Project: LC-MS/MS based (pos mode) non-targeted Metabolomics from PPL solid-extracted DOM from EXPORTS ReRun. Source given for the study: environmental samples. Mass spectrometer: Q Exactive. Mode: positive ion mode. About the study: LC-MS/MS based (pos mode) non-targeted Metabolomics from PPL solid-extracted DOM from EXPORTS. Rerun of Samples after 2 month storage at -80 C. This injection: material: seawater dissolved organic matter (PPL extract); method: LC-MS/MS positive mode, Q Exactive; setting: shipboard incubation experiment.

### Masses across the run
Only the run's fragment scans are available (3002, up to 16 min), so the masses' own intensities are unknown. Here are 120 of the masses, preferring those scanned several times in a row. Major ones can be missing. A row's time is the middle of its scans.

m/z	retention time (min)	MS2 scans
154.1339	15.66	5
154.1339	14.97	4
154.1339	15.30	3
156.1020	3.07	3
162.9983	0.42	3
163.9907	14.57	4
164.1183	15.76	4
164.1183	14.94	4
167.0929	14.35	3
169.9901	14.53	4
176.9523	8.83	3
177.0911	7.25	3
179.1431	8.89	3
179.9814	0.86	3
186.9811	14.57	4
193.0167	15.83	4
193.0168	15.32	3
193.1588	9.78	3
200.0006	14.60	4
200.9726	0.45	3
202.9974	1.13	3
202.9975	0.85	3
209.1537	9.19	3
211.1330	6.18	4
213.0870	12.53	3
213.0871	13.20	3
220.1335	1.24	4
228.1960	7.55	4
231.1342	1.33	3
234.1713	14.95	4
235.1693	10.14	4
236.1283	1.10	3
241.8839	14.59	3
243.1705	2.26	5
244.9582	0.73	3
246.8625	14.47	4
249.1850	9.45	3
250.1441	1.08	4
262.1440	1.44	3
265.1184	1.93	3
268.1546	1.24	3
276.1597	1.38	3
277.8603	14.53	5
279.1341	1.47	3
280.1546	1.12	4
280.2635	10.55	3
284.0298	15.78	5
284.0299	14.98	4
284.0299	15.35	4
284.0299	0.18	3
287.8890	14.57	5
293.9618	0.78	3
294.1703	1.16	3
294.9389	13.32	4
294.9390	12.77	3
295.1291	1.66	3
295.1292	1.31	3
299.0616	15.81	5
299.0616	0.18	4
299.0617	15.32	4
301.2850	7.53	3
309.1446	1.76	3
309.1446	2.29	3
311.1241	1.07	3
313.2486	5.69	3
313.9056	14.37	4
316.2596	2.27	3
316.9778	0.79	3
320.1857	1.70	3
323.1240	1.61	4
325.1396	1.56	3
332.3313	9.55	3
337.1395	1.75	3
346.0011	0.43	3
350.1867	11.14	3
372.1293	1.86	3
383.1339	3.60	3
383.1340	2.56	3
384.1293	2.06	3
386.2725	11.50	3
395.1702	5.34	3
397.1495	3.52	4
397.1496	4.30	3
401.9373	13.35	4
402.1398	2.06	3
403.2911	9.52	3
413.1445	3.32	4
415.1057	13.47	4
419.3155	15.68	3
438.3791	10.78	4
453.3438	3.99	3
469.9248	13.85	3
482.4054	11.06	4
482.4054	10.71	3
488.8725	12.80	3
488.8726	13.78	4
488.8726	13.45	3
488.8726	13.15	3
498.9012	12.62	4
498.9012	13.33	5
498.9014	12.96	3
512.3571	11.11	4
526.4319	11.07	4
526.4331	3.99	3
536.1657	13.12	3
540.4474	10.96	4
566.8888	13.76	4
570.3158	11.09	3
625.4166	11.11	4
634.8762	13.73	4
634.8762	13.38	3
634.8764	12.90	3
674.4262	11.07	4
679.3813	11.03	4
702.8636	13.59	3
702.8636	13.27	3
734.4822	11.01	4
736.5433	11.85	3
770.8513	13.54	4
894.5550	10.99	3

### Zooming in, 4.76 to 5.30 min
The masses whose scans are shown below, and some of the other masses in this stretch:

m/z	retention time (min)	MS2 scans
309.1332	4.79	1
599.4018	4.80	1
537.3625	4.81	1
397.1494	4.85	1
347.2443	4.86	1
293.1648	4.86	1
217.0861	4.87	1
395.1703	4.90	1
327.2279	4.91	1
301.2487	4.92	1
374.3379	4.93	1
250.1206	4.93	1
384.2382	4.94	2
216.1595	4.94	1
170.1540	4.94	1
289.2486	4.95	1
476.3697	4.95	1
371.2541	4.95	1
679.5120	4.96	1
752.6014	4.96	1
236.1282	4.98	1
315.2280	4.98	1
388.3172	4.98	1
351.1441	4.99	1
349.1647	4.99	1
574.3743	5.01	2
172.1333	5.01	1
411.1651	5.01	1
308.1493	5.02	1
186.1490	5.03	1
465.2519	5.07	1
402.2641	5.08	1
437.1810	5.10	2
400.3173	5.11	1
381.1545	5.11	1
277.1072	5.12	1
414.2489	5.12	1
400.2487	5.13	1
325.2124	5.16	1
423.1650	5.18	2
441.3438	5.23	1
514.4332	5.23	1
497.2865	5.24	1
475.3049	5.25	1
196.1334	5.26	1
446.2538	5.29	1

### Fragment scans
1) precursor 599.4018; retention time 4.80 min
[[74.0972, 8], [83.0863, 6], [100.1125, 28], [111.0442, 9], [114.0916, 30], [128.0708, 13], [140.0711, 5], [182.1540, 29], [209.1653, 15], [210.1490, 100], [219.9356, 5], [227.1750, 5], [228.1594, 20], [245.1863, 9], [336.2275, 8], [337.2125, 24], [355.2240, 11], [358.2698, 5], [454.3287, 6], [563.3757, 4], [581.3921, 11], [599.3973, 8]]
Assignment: [M+H]+ of C30H54N4O8; a weak lead is O=C(O)CCCCCNC(=O)CCCCCNC(=O)CCCCCNC(=O)CCCCCNC(=O)CCCCC(=O)O or something close to it. Confidence 0.52. Likely class: Fatty Acyls.
Possible structures for C30H54N4O8 [M+H]+ (probability):
- O=C(O)CCCCCNC(=O)CCCCCNC(=O)CCCCCNC(=O)CCCCCNC(=O)CCCCC(=O)O, p=0.13
- something else, p=0.87
Fragment ions:
- 599.3973 precursor
- 581.3921 C30H53N4O7+
- 454.3287 C24H44N3O5+
- 355.2240 C18H31N2O5+
- 337.2125 C18H29N2O4+
- 245.1863 C12H25N2O3+
- 228.1594 C12H22NO3+
- 210.1490 C12H20NO2+
- 209.1653 C12H21N2O+
- 182.1540 C11H20NO+
- 140.0711 C7H10NO2+
- 128.0708 C6H10NO2+
- 114.0916 C6H12NO+
- 111.0442 C6H7O2+
- 100.1125 C6H14N+
- 83.0863 C6H11+
- 74.0972 C4H12N+

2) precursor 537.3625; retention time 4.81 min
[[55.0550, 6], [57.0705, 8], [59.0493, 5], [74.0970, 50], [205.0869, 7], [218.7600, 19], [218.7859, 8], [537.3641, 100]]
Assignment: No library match. Formula: undetermined. Fragments with one fitting formula: 74.0970 C4H12N+, 59.0493 C3H7O+, 57.0705 C4H9+.

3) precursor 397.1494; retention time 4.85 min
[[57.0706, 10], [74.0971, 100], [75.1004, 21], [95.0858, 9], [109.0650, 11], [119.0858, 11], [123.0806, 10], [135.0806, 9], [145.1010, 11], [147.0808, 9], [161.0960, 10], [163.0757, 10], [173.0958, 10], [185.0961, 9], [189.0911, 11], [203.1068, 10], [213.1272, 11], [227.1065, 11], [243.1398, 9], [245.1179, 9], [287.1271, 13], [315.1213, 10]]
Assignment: Ion formula probably C19H25O9+. Much of the strong signal is not assigned to this ion.

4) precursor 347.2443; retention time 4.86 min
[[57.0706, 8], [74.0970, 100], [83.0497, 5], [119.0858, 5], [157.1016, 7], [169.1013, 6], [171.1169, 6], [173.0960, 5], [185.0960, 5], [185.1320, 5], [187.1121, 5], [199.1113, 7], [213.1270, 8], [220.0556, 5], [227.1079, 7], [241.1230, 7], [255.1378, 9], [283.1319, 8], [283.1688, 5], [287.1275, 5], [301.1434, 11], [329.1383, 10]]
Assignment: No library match. Formula candidates: C19H31N4O2+ 0.21. Fragments with one fitting formula: 171.1169 C13H15+, 169.1013 C13H13+, 157.1016 C12H13+, 119.0858 C9H11+, 74.0970 C4H12N+.

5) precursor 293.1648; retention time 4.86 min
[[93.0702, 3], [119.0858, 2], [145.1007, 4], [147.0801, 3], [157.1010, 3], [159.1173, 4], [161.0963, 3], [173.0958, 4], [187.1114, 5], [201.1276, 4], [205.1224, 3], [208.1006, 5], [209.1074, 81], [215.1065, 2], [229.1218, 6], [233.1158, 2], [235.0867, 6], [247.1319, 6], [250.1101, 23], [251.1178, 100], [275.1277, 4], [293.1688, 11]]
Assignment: Ion formula probably C19H21N2O+. Confidence 0.90.
Fragment ions:
- 293.1688 precursor
- 251.1178 C16H15N2O+
- 250.1101 C16H14N2O+•
- 235.0867 C15H11N2O+
- 209.1074 C14H13N2+
- 201.1276 C14H17O+
- 187.1114 C13H15O+
- 173.0958 C12H13O+
- 159.1173 C12H15+
- 145.1007 C11H13+

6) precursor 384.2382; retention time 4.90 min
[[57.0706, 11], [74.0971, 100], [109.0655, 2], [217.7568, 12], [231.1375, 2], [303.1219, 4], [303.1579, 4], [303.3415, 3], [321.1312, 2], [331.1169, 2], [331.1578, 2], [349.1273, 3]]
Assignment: Ion formula probably C20H34NO6+. This spectrum alone may not be enough to confirm it. Confidence 0.53.
Fragment ions:
- 57.0706 C4H9+

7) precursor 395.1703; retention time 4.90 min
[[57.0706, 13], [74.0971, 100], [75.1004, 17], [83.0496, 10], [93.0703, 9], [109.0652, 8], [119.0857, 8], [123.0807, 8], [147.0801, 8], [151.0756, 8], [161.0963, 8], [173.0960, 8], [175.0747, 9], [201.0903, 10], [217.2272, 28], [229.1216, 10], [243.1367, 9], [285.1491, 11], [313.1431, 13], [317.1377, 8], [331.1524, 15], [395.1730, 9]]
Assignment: Ion C20H27O8+, likely [M+H]+ of C20H26O8; structure open. Much of the strong signal is not assigned to this ion.

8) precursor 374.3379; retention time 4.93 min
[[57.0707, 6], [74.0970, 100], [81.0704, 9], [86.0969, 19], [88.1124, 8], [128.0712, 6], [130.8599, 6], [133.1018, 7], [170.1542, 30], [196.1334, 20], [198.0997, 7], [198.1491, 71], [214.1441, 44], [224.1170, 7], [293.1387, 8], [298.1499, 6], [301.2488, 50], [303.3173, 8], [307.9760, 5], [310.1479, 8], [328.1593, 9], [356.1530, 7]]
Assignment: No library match. Formula candidates: C20H44N3O3+ 0.22. Fragments with one fitting formula: 170.1542 C10H20NO+, 133.1018 C10H13+, 128.0712 C6H10NO2+, 88.1124 C5H14N+, 86.0969 C5H12N+, 81.0704 C6H9+, 74.0970 C4H12N+.

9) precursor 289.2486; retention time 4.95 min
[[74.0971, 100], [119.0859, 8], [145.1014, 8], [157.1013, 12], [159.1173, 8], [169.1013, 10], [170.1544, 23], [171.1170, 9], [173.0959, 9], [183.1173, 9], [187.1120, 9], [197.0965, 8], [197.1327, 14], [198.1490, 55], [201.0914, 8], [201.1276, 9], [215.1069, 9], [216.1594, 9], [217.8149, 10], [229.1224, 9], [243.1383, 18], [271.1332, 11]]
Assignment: Ion formula probably C15H33N2O3+. Confidence 0.64.
Fragment ions:
- 216.1594 C11H22NO3+
- 170.1544 C10H20NO+
- 157.1013 C12H13+
- 145.1014 C11H13+
- 119.0859 C9H11+
- 74.0971 C4H12N+

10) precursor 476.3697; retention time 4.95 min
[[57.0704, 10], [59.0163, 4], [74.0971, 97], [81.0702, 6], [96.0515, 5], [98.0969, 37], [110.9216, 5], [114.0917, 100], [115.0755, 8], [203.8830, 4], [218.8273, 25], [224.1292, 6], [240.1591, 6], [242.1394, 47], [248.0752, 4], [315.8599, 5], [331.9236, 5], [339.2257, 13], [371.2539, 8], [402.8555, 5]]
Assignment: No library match. Formula candidates: C24H50N3O6+ 0.49. Fragments with one fitting formula: 115.0755 C6H11O2+, 114.0917 C6H12NO+, 98.0969 C6H12N+, 81.0702 C6H9+, 74.0971 C4H12N+, 57.0704 C4H9+.

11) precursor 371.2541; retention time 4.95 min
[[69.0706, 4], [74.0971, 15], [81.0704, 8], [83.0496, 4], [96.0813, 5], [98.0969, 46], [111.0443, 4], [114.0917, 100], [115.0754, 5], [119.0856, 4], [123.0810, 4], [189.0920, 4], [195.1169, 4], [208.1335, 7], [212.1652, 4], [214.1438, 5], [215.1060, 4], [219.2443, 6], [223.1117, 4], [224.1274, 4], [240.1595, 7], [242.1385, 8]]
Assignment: Ion C19H35N2O5+, likely [M+H]+ of C19H34N2O5; structure open. Confidence 0.72. Likely class: Fatty Acyls.
Fragment ions:
- 242.1385 C12H20NO4+
- 240.1595 C13H22NO3+
- 214.1438 C11H20NO3+
- 212.1652 C12H22NO2+
- 208.1335 C12H18NO2+
- 195.1169 C15H15+
- 115.0754 C6H11O2+
- 114.0917 C6H12NO+
- 111.0443 C6H7O2+
- 98.0969 C6H12N+
- 96.0813 C6H10N+
- 83.0496 C5H7O+
- 81.0704 C6H9+
- 74.0971 C4H12N+

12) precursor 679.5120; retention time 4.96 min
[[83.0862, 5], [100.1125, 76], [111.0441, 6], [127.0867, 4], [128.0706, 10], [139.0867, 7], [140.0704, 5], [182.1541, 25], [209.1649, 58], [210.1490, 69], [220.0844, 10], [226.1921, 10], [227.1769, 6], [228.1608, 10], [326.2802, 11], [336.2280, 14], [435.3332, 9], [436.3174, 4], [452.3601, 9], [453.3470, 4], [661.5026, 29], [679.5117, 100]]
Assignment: [M+H]+ of C36H66N6O6; a weak lead is O=C1CCCCC(=O)NCCCCCCNC(=O)CCCCC(=O)NCCCCCCNC(=O)CCCCC(=O)NCCCCCCN1 or something close to it. Confidence 0.51. Likely class: Lactams.
Possible structures for C36H66N6O6 [M+H]+ (probability):
- O=C1CCCCC(=O)NCCCCCCNC(=O)CCCCC(=O)NCCCCCCNC(=O)CCCCC(=O)NCCCCCCN1, p=0.35
- something else, p=0.65
Fragment ions:
- 679.5117 precursor
- 661.5026 C36H65N6O5+
- 452.3601 C24H46N5O3+
- 436.3174 C24H42N3O4+
- 435.3332 C24H43N4O3+
- 336.2280 C16H28N6O2+•
- 326.2802 C18H36N3O2+
- 228.1608 C12H22NO3+
- 227.1769 C12H23N2O2+
- 226.1921 C12H24N3O+
- 220.0844 C9H10N5O2+
- 210.1490 C12H20NO2+
- 209.1649 C12H21N2O+
- 182.1541 C11H20NO+
- 140.0704 C7H10NO2+
- 139.0867 C7H11N2O+
- 128.0706 C6H10NO2+
- 127.0867 C6H11N2O+
- 111.0441 C6H7O2+
- 100.1125 C6H14N+
- 83.0862 C6H11+

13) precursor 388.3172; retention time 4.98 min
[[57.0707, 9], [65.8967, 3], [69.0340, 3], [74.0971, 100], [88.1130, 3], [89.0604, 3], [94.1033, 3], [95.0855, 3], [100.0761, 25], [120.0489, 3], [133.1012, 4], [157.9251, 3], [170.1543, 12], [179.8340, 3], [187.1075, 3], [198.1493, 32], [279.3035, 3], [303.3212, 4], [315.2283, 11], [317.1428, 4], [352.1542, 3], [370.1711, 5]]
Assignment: Ion formula probably C20H42N3O4+. Confidence 0.54.
Fragment ions:
- 315.2283 C16H31N2O4+
- 198.1493 C11H20NO2+
- 170.1543 C10H20NO+
- 100.0761 C5H10NO+
- 74.0971 C4H12N+
- 57.0707 C4H9+

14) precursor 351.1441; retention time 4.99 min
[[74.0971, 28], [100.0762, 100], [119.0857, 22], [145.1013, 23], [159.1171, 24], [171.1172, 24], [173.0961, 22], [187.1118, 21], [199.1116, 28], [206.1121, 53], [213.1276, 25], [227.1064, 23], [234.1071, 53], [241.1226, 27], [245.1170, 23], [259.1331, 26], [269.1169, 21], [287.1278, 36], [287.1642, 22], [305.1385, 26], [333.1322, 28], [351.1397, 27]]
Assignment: Ion C18H23O7+, likely [M+H]+ of C18H22O7; structure open. Confidence 0.94.
Fragment ions:
- 305.1385 C17H21O5+
- 287.1278 C17H19O4+
- 259.1331 C16H19O3+
- 245.1170 C15H17O3+
- 241.1226 C16H17O2+
- 227.1064 C15H15O2+
- 213.1276 C15H17O+
- 199.1116 C14H15O+
- 187.1118 C13H15O+
- 173.0961 C12H13O+
- 171.1172 C13H15+
- 159.1171 C12H15+
- 145.1013 C11H13+
- 119.0857 C9H11+

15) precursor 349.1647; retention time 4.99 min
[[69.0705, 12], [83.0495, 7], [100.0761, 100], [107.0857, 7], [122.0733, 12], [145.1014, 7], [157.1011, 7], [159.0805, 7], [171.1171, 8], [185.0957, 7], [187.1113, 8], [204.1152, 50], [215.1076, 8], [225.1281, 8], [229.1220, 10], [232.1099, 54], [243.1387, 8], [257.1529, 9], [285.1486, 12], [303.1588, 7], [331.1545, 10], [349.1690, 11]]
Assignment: Ion C19H25O6+, likely [M+H]+ of C19H24O6; structure open. Confidence 0.85.
Fragment ions:
- 349.1690 precursor
- 331.1545 C19H23O5+
- 285.1486 C18H21O3+
- 243.1387 C16H19O2+
- 232.1099 C14H16O3+•
- 229.1220 C15H17O2+
- 225.1281 C16H17O+
- 215.1076 C14H15O2+
- 204.1152 C13H16O2+•
- 185.0957 C13H13O+
- 171.1171 C13H15+
- 159.0805 C11H11O+
- 157.1011 C12H13+
- 145.1014 C11H13+
- 122.0733 C8H10O+•
- 107.0857 C8H11+
- 83.0495 C5H7O+
- 69.0705 C5H9+

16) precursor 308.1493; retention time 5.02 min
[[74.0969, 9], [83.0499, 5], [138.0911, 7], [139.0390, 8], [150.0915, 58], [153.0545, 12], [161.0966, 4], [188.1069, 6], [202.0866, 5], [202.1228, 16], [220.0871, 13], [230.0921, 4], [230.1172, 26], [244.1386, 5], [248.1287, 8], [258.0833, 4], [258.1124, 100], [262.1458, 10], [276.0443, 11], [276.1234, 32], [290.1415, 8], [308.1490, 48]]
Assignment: Ion C16H22NO5+, likely [M+H]+ of C16H21NO5; structure open. Confidence 0.89.
Fragment ions:
- 308.1490 precursor
- 276.1234 C15H18NO4+
- 258.1124 C15H16NO3+
- 248.1287 C14H18NO3+
- 230.1172 C14H16NO2+
- 202.1228 C13H16NO+
- 202.0866 C12H12NO2+
- 188.1069 C12H14NO+
- 161.0966 C11H13O+
- 153.0545 C8H9O3+
- 150.0915 C9H12NO+
- 139.0390 C7H7O3+
- 138.0911 C8H12NO+
- 83.0499 C5H7O+
- 74.0969 C4H12N+

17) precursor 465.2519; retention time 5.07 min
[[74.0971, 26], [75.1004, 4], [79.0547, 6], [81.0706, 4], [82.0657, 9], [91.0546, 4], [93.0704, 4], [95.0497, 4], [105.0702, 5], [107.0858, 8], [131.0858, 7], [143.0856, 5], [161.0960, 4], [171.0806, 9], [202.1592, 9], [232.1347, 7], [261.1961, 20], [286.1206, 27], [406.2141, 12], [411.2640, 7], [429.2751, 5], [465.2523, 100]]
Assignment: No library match. Formula: undetermined. Losses from the precursor: HCl to 429.2751. Fragments with one fitting formula: 171.0806 C12H11O+, 143.0856 C11H11+, 131.0858 C10H11+, 107.0858 C8H11+, 105.0702 C8H9+, 95.0497 C6H7O+, 93.0704 C7H9+, 91.0546 C7H7+, 82.0657 C5H8N+, 81.0706 C6H9+, 79.0547 C6H7+.

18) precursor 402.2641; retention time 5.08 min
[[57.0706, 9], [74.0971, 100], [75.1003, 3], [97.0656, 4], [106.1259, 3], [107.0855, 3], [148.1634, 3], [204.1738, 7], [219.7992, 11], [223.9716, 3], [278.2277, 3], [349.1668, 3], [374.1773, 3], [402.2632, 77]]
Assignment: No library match. Formula candidates: C24H36NO4+ 0.38. Fragments with one fitting formula: 74.0971 C4H12N+.

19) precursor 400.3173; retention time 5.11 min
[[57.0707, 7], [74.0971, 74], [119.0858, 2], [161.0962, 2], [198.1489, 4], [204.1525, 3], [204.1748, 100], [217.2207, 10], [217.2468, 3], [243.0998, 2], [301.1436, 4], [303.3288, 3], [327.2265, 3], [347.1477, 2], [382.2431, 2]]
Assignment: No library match. Formula candidates: C21H42N3O4+ 0.53. Top candidate: [M+H]+ of C21H41N3O4. If C21H42N3O4+: peaks explained: 204.1748 C14H22N+, 74.0971 C4H12N+, 57.0707 C4H9+.

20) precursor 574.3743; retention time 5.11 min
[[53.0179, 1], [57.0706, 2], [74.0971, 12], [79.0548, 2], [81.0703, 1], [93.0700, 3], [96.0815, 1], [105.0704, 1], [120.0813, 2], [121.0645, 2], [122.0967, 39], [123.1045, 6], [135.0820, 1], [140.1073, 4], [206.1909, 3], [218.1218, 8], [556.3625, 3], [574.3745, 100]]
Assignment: Ion formula probably C33H52NO7+. This ion alone may not settle the call. Confidence 0.63.
Fragment ions:
- 574.3745 precursor
- 206.1909 C14H24N+
- 140.1073 C8H14NO+
- 122.0967 C8H12N+
- 120.0813 C8H10N+
- 93.0700 C7H9+
- 79.0548 C6H7+
- 74.0971 C4H12N+
- 57.0706 C4H9+

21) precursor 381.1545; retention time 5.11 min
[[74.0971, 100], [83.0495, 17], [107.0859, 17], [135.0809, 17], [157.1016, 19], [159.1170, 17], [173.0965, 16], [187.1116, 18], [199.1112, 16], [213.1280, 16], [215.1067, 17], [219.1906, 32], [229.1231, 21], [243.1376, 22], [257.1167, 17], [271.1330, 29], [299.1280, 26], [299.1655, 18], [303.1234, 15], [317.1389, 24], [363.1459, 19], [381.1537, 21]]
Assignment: Ion C19H25O8+, likely [M+H]+ of C19H24O8; structure open. Confidence 0.92.
Fragment ions:
- 381.1537 precursor
- 363.1459 C19H23O7+
- 317.1389 C18H21O5+
- 303.1234 C17H19O5+
- 299.1280 C18H19O4+
- 271.1330 C17H19O3+
- 229.1231 C15H17O2+
- 215.1067 C14H15O2+
- 213.1280 C15H17O+
- 187.1116 C13H15O+
- 173.0965 C12H13O+
- 159.1170 C12H15+
- 157.1016 C12H13+
- 135.0809 C9H11O+
- 107.0859 C8H11+
- 83.0495 C5H7O+

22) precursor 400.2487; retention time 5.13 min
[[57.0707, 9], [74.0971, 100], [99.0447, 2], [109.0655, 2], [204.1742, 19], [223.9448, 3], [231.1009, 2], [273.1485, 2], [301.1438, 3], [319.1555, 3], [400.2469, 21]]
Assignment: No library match. Formula candidates: C24H34NO4+ 0.75. Top candidate: [M+H]+ of C24H33NO4. If C24H34NO4+: peaks explained: 74.0971 C4H12N+, 57.0707 C4H9+.

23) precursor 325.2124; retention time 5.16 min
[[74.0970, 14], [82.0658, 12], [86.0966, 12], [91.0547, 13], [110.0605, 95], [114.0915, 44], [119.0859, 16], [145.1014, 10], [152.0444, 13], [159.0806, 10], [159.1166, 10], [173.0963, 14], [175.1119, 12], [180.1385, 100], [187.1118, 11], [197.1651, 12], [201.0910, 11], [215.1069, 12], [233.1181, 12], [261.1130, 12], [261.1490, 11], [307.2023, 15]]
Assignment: Ion formula C17H29N2O4+; adduct and structure open. This scan alone may not settle the call. Confidence 0.93.
Fragment ions:
- 307.2023 C17H27N2O3+
- 261.1490 C16H21O3+
- 233.1181 C14H17O3+
- 215.1069 C14H15O2+
- 197.1651 C11H21N2O+
- 180.1385 C11H18NO+
- 175.1119 C12H15O+
- 173.0963 C12H13O+
- 159.1166 C12H15+
- 159.0806 C11H11O+
- 145.1014 C11H13+
- 119.0859 C9H11+
- 114.0915 C6H12NO+
- 110.0605 C6H8NO+
- 91.0547 C7H7+
- 86.0966 C5H12N+
- 82.0658 C5H8N+
- 74.0970 C4H12N+

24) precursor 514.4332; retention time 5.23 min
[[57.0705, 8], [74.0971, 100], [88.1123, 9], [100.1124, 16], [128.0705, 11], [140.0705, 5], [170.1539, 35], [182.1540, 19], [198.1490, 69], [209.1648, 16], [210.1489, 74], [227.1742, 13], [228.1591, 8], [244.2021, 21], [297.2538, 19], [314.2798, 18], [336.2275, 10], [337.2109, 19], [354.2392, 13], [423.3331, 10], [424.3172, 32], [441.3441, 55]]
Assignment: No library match. Formula: undetermined. Fragments with one fitting formula: 100.1124 C6H14N+, 88.1123 C5H14N+, 74.0971 C4H12N+, 57.0705 C4H9+.

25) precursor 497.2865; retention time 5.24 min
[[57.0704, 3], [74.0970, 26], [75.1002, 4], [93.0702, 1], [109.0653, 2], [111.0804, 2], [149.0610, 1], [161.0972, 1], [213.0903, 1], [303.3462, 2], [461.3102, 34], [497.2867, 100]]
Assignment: Ion formula probably C25H41N2O8+. This ion alone may not settle the call.

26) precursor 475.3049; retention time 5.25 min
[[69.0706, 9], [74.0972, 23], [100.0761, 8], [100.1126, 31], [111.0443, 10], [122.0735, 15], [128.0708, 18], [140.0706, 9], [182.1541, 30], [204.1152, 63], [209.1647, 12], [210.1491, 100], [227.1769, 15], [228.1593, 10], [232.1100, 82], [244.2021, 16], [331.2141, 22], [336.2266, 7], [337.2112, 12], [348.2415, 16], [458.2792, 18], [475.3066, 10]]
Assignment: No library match. Formula: undetermined. Losses from the precursor: NH3 to 458.2792. Fragments with one fitting formula: 140.0706 C7H10NO2+, 128.0708 C6H10NO2+, 111.0443 C6H7O2+, 100.1126 C6H14N+, 100.0761 C5H10NO+.

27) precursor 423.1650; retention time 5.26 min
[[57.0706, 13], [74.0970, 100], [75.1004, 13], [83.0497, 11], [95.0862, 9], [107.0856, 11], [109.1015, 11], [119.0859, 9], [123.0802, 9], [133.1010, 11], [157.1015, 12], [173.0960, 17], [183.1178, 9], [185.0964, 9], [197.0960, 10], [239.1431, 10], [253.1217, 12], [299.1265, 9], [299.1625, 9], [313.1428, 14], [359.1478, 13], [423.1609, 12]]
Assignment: Ion formula C21H27O9+; adduct and structure open. This scan alone may not settle the call.

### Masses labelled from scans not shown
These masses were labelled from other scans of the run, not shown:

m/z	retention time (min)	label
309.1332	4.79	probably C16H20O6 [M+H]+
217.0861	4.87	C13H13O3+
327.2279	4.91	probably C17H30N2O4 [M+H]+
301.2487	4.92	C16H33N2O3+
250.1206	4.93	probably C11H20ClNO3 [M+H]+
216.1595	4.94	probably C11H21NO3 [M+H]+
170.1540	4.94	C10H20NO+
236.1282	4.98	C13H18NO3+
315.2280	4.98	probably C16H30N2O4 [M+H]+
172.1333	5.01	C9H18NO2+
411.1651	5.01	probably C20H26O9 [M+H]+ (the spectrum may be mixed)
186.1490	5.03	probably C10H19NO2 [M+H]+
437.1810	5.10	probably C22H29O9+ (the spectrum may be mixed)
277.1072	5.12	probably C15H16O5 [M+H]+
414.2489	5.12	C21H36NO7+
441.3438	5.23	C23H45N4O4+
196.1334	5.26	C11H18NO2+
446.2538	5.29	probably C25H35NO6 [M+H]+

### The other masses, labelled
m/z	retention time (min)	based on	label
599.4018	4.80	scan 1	tentatively O=C(O)CCCCCNC(=O)CCCCCNC(=O)CCCCCNC(=O)CCCCCNC(=O)CCCCC(=O)O or an isomer, C30H54N4O8 [M+H]+, usually a lab contaminant
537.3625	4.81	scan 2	unknown
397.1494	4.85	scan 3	tentatively C19H25O9+ (the spectrum may be mixed)
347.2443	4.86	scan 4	unknown
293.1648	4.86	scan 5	tentatively C19H21N2O+
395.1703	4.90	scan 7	probably C20H26O8 [M+H]+ (the spectrum may be mixed)
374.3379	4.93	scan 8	unknown
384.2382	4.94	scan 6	tentatively C20H34NO6+
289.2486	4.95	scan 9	tentatively C15H33N2O3+
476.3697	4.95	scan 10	unknown
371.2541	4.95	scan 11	probably C19H34N2O5 [M+H]+
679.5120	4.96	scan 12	tentatively O=C1CCCCC(=O)NCCCCCCNC(=O)CCCCC(=O)NCCCCCCNC(=O)CCCCC(=O)NCCCCCCN1 or an isomer, C36H66N6O6 [M+H]+, usually a lab contaminant
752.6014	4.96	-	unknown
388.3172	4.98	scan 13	tentatively C20H42N3O4+
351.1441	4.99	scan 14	probably C18H22O7 [M+H]+
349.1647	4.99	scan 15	probably C19H24O6 [M+H]+
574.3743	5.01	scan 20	tentatively C33H52NO7+
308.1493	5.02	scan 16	probably C16H21NO5 [M+H]+
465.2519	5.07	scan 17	unknown
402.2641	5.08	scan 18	unknown
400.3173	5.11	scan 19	unknown
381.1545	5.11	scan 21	probably C19H24O8 [M+H]+
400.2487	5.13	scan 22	unknown
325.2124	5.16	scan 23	probably C17H29N2O4+
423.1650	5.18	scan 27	probably C21H27O9+
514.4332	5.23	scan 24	unknown
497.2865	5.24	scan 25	tentatively C25H41N2O8+
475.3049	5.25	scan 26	unknown